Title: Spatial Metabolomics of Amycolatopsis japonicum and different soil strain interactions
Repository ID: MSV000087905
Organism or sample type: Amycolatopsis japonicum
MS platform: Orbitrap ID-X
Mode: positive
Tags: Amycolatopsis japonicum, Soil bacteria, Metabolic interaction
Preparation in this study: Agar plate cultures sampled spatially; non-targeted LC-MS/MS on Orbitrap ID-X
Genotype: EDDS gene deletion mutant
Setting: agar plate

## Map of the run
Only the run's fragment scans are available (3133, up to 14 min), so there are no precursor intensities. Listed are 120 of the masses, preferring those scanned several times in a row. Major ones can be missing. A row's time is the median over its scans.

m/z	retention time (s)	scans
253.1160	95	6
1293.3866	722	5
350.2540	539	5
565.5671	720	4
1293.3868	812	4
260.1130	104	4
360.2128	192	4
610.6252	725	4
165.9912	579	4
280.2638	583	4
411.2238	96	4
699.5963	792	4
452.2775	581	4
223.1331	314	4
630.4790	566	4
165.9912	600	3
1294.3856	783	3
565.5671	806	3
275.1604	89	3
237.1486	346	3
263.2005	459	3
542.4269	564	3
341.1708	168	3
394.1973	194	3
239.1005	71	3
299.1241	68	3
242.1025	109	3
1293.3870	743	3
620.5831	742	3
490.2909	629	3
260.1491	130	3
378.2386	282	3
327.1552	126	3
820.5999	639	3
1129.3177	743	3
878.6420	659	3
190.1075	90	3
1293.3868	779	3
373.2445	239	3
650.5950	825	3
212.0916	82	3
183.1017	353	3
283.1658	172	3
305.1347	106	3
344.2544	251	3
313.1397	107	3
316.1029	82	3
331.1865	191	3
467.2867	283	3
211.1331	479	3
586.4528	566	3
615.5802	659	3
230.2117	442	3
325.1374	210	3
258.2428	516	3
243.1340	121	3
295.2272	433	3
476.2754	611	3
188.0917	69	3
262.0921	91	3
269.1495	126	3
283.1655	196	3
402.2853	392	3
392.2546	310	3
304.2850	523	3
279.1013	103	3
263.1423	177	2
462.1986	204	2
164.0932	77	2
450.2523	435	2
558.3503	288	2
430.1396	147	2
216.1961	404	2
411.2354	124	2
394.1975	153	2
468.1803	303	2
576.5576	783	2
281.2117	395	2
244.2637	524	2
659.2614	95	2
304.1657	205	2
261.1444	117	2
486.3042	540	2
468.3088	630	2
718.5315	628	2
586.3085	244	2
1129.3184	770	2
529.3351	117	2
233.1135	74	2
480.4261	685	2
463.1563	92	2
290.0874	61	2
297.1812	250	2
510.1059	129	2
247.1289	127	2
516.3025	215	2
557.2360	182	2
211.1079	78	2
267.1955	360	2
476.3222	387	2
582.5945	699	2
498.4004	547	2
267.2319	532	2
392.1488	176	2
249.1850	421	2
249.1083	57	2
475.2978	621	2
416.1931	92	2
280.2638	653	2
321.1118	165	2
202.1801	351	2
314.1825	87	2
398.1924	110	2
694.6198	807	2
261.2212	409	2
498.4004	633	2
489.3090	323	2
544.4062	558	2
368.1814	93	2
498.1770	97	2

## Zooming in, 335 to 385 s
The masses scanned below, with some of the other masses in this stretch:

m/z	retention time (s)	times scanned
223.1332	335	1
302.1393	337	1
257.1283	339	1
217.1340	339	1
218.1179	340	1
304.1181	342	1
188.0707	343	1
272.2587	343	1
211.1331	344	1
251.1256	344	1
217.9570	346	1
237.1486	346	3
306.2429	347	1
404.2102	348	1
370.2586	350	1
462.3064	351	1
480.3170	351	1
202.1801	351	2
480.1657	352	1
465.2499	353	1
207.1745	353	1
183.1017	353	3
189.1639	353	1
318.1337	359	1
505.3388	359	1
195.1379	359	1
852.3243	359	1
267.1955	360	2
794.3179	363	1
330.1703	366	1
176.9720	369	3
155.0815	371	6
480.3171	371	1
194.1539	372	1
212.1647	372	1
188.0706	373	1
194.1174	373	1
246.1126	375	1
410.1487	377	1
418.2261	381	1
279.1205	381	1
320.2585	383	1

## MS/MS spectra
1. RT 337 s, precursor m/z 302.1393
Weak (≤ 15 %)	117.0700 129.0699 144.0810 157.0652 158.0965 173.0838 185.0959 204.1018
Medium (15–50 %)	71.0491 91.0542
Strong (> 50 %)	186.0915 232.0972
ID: C17H20NO4+; most likely C17H19NO4 as [M+H]+. No structure assigned.
Fragment ions:
- 71.0491 C4H7O+
- 91.0542 C7H7+
- 117.0700 C9H9+
- 129.0699 C10H9+
- 144.0810 C10H10N+
- 157.0652 C11H9O+
- 158.0965 C11H12N+
- 185.0959 C13H13O+
- 186.0915 C12H12NO+
- 204.1018 C12H14NO2+ loss of C5H6O2
- 232.0972 C13H14NO3+ loss of C4H6O

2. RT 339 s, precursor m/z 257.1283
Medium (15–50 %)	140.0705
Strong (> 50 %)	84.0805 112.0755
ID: The ion is C15H17N2O2+.
Fragment ions:
- 84.0805 C5H10N+
- 112.0755 C6H10NO+
- 140.0705 C7H10NO2+

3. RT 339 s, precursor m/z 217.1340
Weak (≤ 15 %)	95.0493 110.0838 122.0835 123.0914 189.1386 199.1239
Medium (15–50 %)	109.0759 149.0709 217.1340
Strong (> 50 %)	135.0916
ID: The ion is C13H17N2O+.
Fragment ions:
- 95.0493 C6H7O+
- 109.0759 C6H9N2+
- 123.0914 C7H11N2+ loss of C6H6O
- 135.0916 C8H11N2+ loss of C5H6O
- 149.0709 C8H9N2O+ loss of C5H8
- 189.1386 C12H17N2+ loss of CO
- 217.1340 precursor

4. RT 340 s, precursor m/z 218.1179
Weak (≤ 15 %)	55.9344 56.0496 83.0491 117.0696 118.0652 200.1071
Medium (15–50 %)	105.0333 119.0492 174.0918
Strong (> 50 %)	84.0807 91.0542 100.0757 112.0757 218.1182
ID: The ion is C13H16NO2+.
Fragment ions:
- 56.0496 C3H6N+
- 83.0491 C5H7O+
- 84.0807 C5H10N+
- 91.0542 C7H7+
- 100.0757 C5H10NO+
- 105.0333 C7H5O+
- 112.0757 C6H10NO+
- 117.0696 C9H9+
- 118.0652 C8H8N+
- 119.0492 C8H7O+ loss of C5H9NO
- 174.0918 C11H12NO+ loss of C2H4O
- 200.1071 C13H14NO+ loss of H2O
- 218.1182 precursor

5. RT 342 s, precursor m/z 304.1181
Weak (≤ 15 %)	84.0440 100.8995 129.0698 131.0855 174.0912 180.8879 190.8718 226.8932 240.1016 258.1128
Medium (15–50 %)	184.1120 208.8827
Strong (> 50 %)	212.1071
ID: C16H18NO5+; most likely C16H17NO5 as [M+H]+. No structure assigned.
Fragment ions:
- 129.0698 C10H9+
- 174.0912 C11H12NO+
- 184.1120 C13H14N+
- 212.1071 C14H14NO+ loss of C2H4O4
- 240.1016 C15H14NO2+ loss of CH2O2 + H2O
- 258.1128 C15H16NO3+ loss of CH2O2

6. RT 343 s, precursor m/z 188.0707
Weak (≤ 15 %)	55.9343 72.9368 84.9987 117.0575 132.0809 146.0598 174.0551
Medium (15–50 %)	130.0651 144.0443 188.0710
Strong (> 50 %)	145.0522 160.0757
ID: The ion is C11H10NO2+.
Fragment ions:
- 117.0575 C8H7N+•
- 130.0651 C9H8N+ loss of C2H2O2
- 132.0809 C9H10N+ loss of C2O2
- 144.0443 C9H6NO+ loss of C2H4O
- 145.0522 C9H7NO+•
- 146.0598 C9H8NO+ loss of C2H2O
- 160.0757 C10H10NO+ loss of CO
- 174.0551 C10H8NO2+ loss of CH2
- 188.0710 precursor

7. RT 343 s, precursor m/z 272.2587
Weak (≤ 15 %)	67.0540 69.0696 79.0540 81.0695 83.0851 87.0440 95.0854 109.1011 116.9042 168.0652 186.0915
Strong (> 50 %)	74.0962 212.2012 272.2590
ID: The ion is C16H34NO2+.
Fragment ions:
- 67.0540 C5H7+
- 69.0696 C5H9+
- 74.0962 C4H12N+
- 79.0540 C6H7+
- 81.0695 C6H9+
- 83.0851 C6H11+
- 87.0440 C4H7O2+
- 95.0854 C7H11+
- 109.1011 C8H13+
- 212.2012 C13H26NO+ loss of C3H8O
- 272.2590 precursor

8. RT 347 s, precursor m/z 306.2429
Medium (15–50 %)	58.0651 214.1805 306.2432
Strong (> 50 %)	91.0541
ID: C19H32NO2+; most likely C19H32NO2 as [M]+. No structure assigned.
Fragment ions:
- 58.0651 C3H8N+
- 91.0541 C7H7+
- 214.1805 C12H24NO2+ loss of C7H8
- 306.2432 precursor
Structure candidates for C19H32NO2 [M]+, most likely first:
- C[N+](C)(CCCCCCCCCC(=O)O)Cc1ccccc1 (in silico), p=0.21
- not listed, p=0.79

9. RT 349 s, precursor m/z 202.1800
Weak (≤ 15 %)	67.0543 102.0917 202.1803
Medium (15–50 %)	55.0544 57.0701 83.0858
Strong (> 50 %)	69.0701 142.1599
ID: The ion is C11H24NO2+.
Fragment ions:
- 55.0544 C4H7+
- 57.0701 C4H9+
- 67.0543 C5H7+
- 69.0701 C5H9+
- 83.0858 C6H11+
- 102.0917 C5H12NO+
- 202.1803 precursor

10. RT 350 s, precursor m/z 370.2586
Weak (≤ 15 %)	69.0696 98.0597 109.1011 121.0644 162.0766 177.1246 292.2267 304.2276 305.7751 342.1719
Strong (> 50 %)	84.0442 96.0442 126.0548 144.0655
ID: The ion is C20H36NO5+.
Fragment ions:
- 69.0696 C5H9+
- 84.0442 C4H6NO+
- 96.0442 C5H6NO+
- 98.0597 C5H8NO+
- 109.1011 C8H13+
- 121.0644 C8H9O+
- 126.0548 C6H8NO2+
- 144.0655 C6H10NO3+
- 162.0766 C6H12NO4+
- 292.2267 C18H30NO2+ loss of C2H6O3
- 304.2276 C19H30NO2+

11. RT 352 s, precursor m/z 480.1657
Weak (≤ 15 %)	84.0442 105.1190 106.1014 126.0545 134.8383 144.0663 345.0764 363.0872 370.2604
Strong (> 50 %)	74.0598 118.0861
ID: Tentative composition C26H26NO8+. Likely class: Angucyclines.
Fragment ions:
- 74.0598 C3H8NO+
- 84.0442 C4H6NO+
- 118.0861 C5H12NO2+
- 126.0545 C6H8NO2+
- 144.0663 C6H10NO3+
- 345.0764 C21H13O5+
- 363.0872 C21H15O6+

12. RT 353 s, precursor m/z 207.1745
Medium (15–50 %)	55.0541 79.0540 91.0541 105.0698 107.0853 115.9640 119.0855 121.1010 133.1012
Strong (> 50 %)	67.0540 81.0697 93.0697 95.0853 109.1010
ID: The ion is C14H23O+.
Fragment ions:
- 55.0541 C4H7+
- 67.0540 C5H7+
- 79.0540 C6H7+
- 81.0697 C6H9+
- 91.0541 C7H7+
- 93.0697 C7H9+
- 95.0853 C7H11+
- 105.0698 C8H9+
- 107.0853 C8H11+
- 109.1010 C8H13+ loss of C6H10O
- 119.0855 C9H11+ loss of C5H12O
- 121.1010 C9H13+ loss of C5H10O
- 133.1012 C10H13+ loss of C4H10O

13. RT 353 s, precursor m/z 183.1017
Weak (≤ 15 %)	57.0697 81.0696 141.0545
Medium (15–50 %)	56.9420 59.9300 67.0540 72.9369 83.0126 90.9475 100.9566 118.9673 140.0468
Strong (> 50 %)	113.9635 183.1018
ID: C10H15O3+; most likely C10H14O3 as [M+H]+. No structure assigned. Much of the strong signal is not assigned to this ion.

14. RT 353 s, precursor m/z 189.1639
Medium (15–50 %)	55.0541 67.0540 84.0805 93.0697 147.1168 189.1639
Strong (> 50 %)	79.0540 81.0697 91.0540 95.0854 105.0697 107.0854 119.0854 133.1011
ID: Level 4: C14H21+.
Fragment ions:
- 55.0541 C4H7+
- 67.0540 C5H7+
- 79.0540 C6H7+
- 81.0697 C6H9+
- 91.0540 C7H7+ loss of C7H14
- 93.0697 C7H9+ loss of C7H12
- 95.0854 C7H11+ loss of C7H10
- 105.0697 C8H9+ loss of C6H12
- 107.0854 C8H11+ loss of C6H10
- 119.0854 C9H11+ loss of C5H10
- 133.1011 C10H13+ loss of C4H8
- 147.1168 C11H15+ loss of C3H6
- 189.1639 precursor

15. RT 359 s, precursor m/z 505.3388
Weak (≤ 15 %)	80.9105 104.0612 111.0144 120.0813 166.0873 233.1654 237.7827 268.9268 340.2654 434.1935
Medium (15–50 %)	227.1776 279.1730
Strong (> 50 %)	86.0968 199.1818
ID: Small ions: 120.0813 C8H10N+, 86.0968 C5H12N+.

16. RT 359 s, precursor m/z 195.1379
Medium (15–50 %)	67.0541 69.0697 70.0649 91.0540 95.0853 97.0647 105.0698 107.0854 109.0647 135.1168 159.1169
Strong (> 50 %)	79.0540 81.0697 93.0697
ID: Precursor ion composition C12H19O2+; no structure assigned.
Fragment ions:
- 67.0541 C5H7+
- 69.0697 C5H9+
- 79.0540 C6H7+
- 81.0697 C6H9+
- 91.0540 C7H7+
- 93.0697 C7H9+
- 95.0853 C7H11+
- 97.0647 C6H9O+ loss of C6H10O
- 105.0698 C8H9+ loss of C4H10O2
- 107.0854 C8H11+ loss of C4H8O2
- 109.0647 C7H9O+ loss of C5H10O
- 135.1168 C10H15+ loss of C2H4O2
- 159.1169 C12H15+ loss of 2 H2O

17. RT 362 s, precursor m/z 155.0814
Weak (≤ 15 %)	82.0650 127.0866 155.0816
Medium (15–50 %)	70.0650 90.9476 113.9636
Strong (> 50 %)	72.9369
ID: Tentative composition C7H11N2O2+. Much of the strong signal is not assigned to this ion.

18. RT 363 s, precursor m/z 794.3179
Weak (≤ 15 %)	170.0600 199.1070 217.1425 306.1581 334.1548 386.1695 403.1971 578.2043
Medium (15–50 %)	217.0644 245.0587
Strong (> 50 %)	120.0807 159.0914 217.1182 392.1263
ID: Small ions: 159.0914 C10H11N2+, 120.0807 C8H10N+.

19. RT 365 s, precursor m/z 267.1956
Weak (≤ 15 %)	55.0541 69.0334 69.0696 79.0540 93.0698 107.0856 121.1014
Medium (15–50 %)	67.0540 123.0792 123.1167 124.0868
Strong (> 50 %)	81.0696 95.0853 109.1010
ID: The ion is C16H27O3+.
Fragment ions:
- 55.0541 C4H7+
- 67.0540 C5H7+
- 69.0334 C4H5O+
- 69.0696 C5H9+
- 79.0540 C6H7+
- 81.0696 C6H9+
- 93.0698 C7H9+
- 95.0853 C7H11+
- 107.0856 C8H11+
- 109.1010 C8H13+
- 121.1014 C9H13+
- 123.1167 C9H15+

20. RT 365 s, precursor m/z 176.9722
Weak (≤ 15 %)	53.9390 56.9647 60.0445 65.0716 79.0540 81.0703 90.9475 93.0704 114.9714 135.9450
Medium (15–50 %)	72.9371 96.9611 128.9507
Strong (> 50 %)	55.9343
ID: Reads as inorganic or metal-containing ion.

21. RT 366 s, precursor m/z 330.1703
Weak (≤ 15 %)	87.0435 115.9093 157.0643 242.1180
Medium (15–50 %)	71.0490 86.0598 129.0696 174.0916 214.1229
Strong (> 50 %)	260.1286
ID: The ion is C19H24NO4+.
Fragment ions:
- 71.0490 C4H7O+
- 86.0598 C4H8NO+
- 87.0435 C4H7O2+
- 129.0696 C10H9+
- 157.0643 C11H9O+
- 174.0916 C11H12NO+
- 214.1229 C14H16NO+
- 242.1180 C15H16NO2+ loss of C4H8O2
- 260.1286 C15H18NO3+ loss of C4H6O

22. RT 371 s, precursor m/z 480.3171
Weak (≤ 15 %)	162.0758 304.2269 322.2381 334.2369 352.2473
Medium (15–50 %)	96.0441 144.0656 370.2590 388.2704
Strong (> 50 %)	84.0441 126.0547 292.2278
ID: Small ions: 144.0656 C6H10NO3+, 126.0547 C6H8NO2+, 96.0441 C5H6NO+, 84.0441 C4H6NO+.

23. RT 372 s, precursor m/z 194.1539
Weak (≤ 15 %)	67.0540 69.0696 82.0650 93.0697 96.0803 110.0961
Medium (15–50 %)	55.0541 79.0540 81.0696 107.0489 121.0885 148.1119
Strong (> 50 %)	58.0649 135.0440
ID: Tentative composition C12H20NO+.
Fragment ions:
- 55.0541 C4H7+
- 58.0649 C3H8N+
- 67.0540 C5H7+
- 69.0696 C5H9+
- 79.0540 C6H7+
- 81.0696 C6H9+
- 82.0650 C5H8N+
- 93.0697 C7H9+
- 96.0803 C6H10N+ loss of C6H10O
- 107.0489 C7H7O+ loss of C5H13N
- 110.0961 C7H12N+ loss of C5H8O
- 121.0885 C8H11N+•
- 148.1119 C10H14N+ loss of C2H6O

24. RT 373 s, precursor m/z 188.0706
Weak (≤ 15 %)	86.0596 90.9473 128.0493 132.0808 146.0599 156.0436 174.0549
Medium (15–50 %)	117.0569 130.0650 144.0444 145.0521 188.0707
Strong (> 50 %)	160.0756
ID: The ion is C11H10NO2+.
Fragment ions:
- 117.0569 C8H7N+•
- 130.0650 C9H8N+ loss of C2H2O2
- 132.0808 C9H10N+ loss of C2O2
- 144.0444 C9H6NO+ loss of C2H4O
- 145.0521 C9H7NO+•
- 146.0599 C9H8NO+ loss of C2H2O
- 156.0436 C10H6NO+ loss of CH4O
- 160.0756 C10H10NO+ loss of CO
- 174.0549 C10H8NO2+ loss of CH2
- 188.0707 precursor

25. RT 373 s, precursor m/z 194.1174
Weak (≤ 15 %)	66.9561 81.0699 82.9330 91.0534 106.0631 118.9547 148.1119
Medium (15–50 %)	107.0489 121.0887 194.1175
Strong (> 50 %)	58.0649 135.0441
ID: [M]+ of C11H16NO2; best candidate, uncertain: (4-carboxyphenyl)methyl-trimethylazanium, C[N+](C)(C)Cc1ccc(C(=O)O)cc1.
Fragment ions:
- 58.0649 C3H8N+
- 91.0534 C7H7+
- 107.0489 C7H7O+ loss of C4H9NO
- 121.0887 C8H11N+•
- 135.0441 C8H7O2+ loss of C3H9N
- 148.1119 C10H14N+ loss of CH2O2
- 194.1175 precursor
Structure candidates for C11H16NO2 [M]+, most likely first:
- (4-carboxyphenyl)methyl-trimethylazanium, C[N+](C)(C)Cc1ccc(C(=O)O)cc1, p=0.56
- (3-carboxyphenyl)methyl-trimethylazanium, C[N+](C)(C)Cc1cccc(C(=O)O)c1, p=0.06
- not listed, p=0.38

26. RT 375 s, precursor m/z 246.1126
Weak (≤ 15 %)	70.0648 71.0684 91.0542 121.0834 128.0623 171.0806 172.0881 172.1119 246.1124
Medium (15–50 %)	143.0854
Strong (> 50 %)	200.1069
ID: The ion is C14H16NO3+.
Fragment ions:
- 70.0648 C4H8N+
- 91.0542 C7H7+
- 143.0854 C11H11+
- 171.0806 C12H11O+ loss of C2H5NO2
- 172.1119 C12H14N+ loss of C2H2O3
- 200.1069 C13H14NO+ loss of CH2O2
- 246.1124 precursor

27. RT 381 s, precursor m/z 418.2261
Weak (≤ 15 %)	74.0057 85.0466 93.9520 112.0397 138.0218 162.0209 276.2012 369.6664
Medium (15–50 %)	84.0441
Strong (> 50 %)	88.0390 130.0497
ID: Candidate ion formulas, none certain: C20H36NO6S+, score 0.79. The first would be C20H35NO6S as [M+H]+. Under C20H36NO6S+: assigned product ions: 162.0209 C5H8NO3S+, 130.0497 C5H8NO3+, 112.0397 C5H6NO2+, 88.0390 C3H6NO2+, 84.0441 C4H6NO+, 74.0057 C2H4NS+.

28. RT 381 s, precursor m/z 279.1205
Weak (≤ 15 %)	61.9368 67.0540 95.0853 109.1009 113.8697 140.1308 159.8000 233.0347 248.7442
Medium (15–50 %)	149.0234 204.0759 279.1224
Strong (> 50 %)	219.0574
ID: Tentative composition C13H20NaO5+.

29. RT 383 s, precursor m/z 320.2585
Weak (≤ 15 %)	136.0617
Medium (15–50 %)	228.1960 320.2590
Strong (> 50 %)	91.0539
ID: C20H34NO2+; most likely C20H34NO2 as [M]+. No structure assigned.
Fragment ions:
- 91.0539 C7H7+
- 228.1960 C13H26NO2+ loss of C7H8
- 320.2590 precursor
Structure candidates for C20H34NO2 [M]+, most likely first:
- C[N+](C)(CCCCCCCCCCC(=O)O)Cc1ccccc1 (in silico), p=0.20
- not listed, p=0.80

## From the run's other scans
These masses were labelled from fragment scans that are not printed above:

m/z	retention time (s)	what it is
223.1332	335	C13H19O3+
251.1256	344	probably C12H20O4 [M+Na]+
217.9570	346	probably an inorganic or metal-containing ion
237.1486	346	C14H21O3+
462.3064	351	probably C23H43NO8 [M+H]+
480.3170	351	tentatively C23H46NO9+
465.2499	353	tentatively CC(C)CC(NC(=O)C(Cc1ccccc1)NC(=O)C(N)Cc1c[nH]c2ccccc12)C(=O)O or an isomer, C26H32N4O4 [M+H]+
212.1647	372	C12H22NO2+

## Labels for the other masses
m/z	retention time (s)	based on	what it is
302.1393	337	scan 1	probably C17H19NO4 [M+H]+
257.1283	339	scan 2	C15H17N2O2+
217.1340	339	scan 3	C13H17N2O+
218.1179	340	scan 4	C13H16NO2+
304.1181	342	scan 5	probably C16H17NO5 [M+H]+
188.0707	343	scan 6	C11H10NO2+
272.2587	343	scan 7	C16H34NO2+
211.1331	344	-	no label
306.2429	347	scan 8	probably C19H32NO2 [M]+
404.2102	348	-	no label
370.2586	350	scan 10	C20H36NO5+
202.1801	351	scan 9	C11H24NO2+
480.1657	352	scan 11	tentatively C26H26NO8+
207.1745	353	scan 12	C14H23O+
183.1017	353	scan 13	probably C10H14O3 [M+H]+ (the spectrum may be mixed)
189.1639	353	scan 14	C14H21+
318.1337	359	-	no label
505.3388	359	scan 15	no label
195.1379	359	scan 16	C12H19O2+
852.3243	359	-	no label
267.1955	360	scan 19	C16H27O3+
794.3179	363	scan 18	no label
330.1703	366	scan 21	C19H24NO4+
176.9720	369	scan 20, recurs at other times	probably an inorganic or metal-containing ion (perhaps background, or a peak's tail)
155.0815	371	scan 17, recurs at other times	tentatively C7H11N2O2+ (the spectrum may be mixed) (perhaps background, or a peak's tail)
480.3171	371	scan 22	no label
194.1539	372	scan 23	tentatively C12H20NO+
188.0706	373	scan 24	C11H10NO2+
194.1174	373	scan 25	tentatively (4-carboxyphenyl)methyl-trimethylazanium, C11H16NO2 [M]+, usually a lab contaminant
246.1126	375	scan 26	C14H16NO3+
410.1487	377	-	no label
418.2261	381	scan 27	no label
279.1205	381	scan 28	tentatively C13H20NaO5+
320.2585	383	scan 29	probably C20H34NO2 [M]+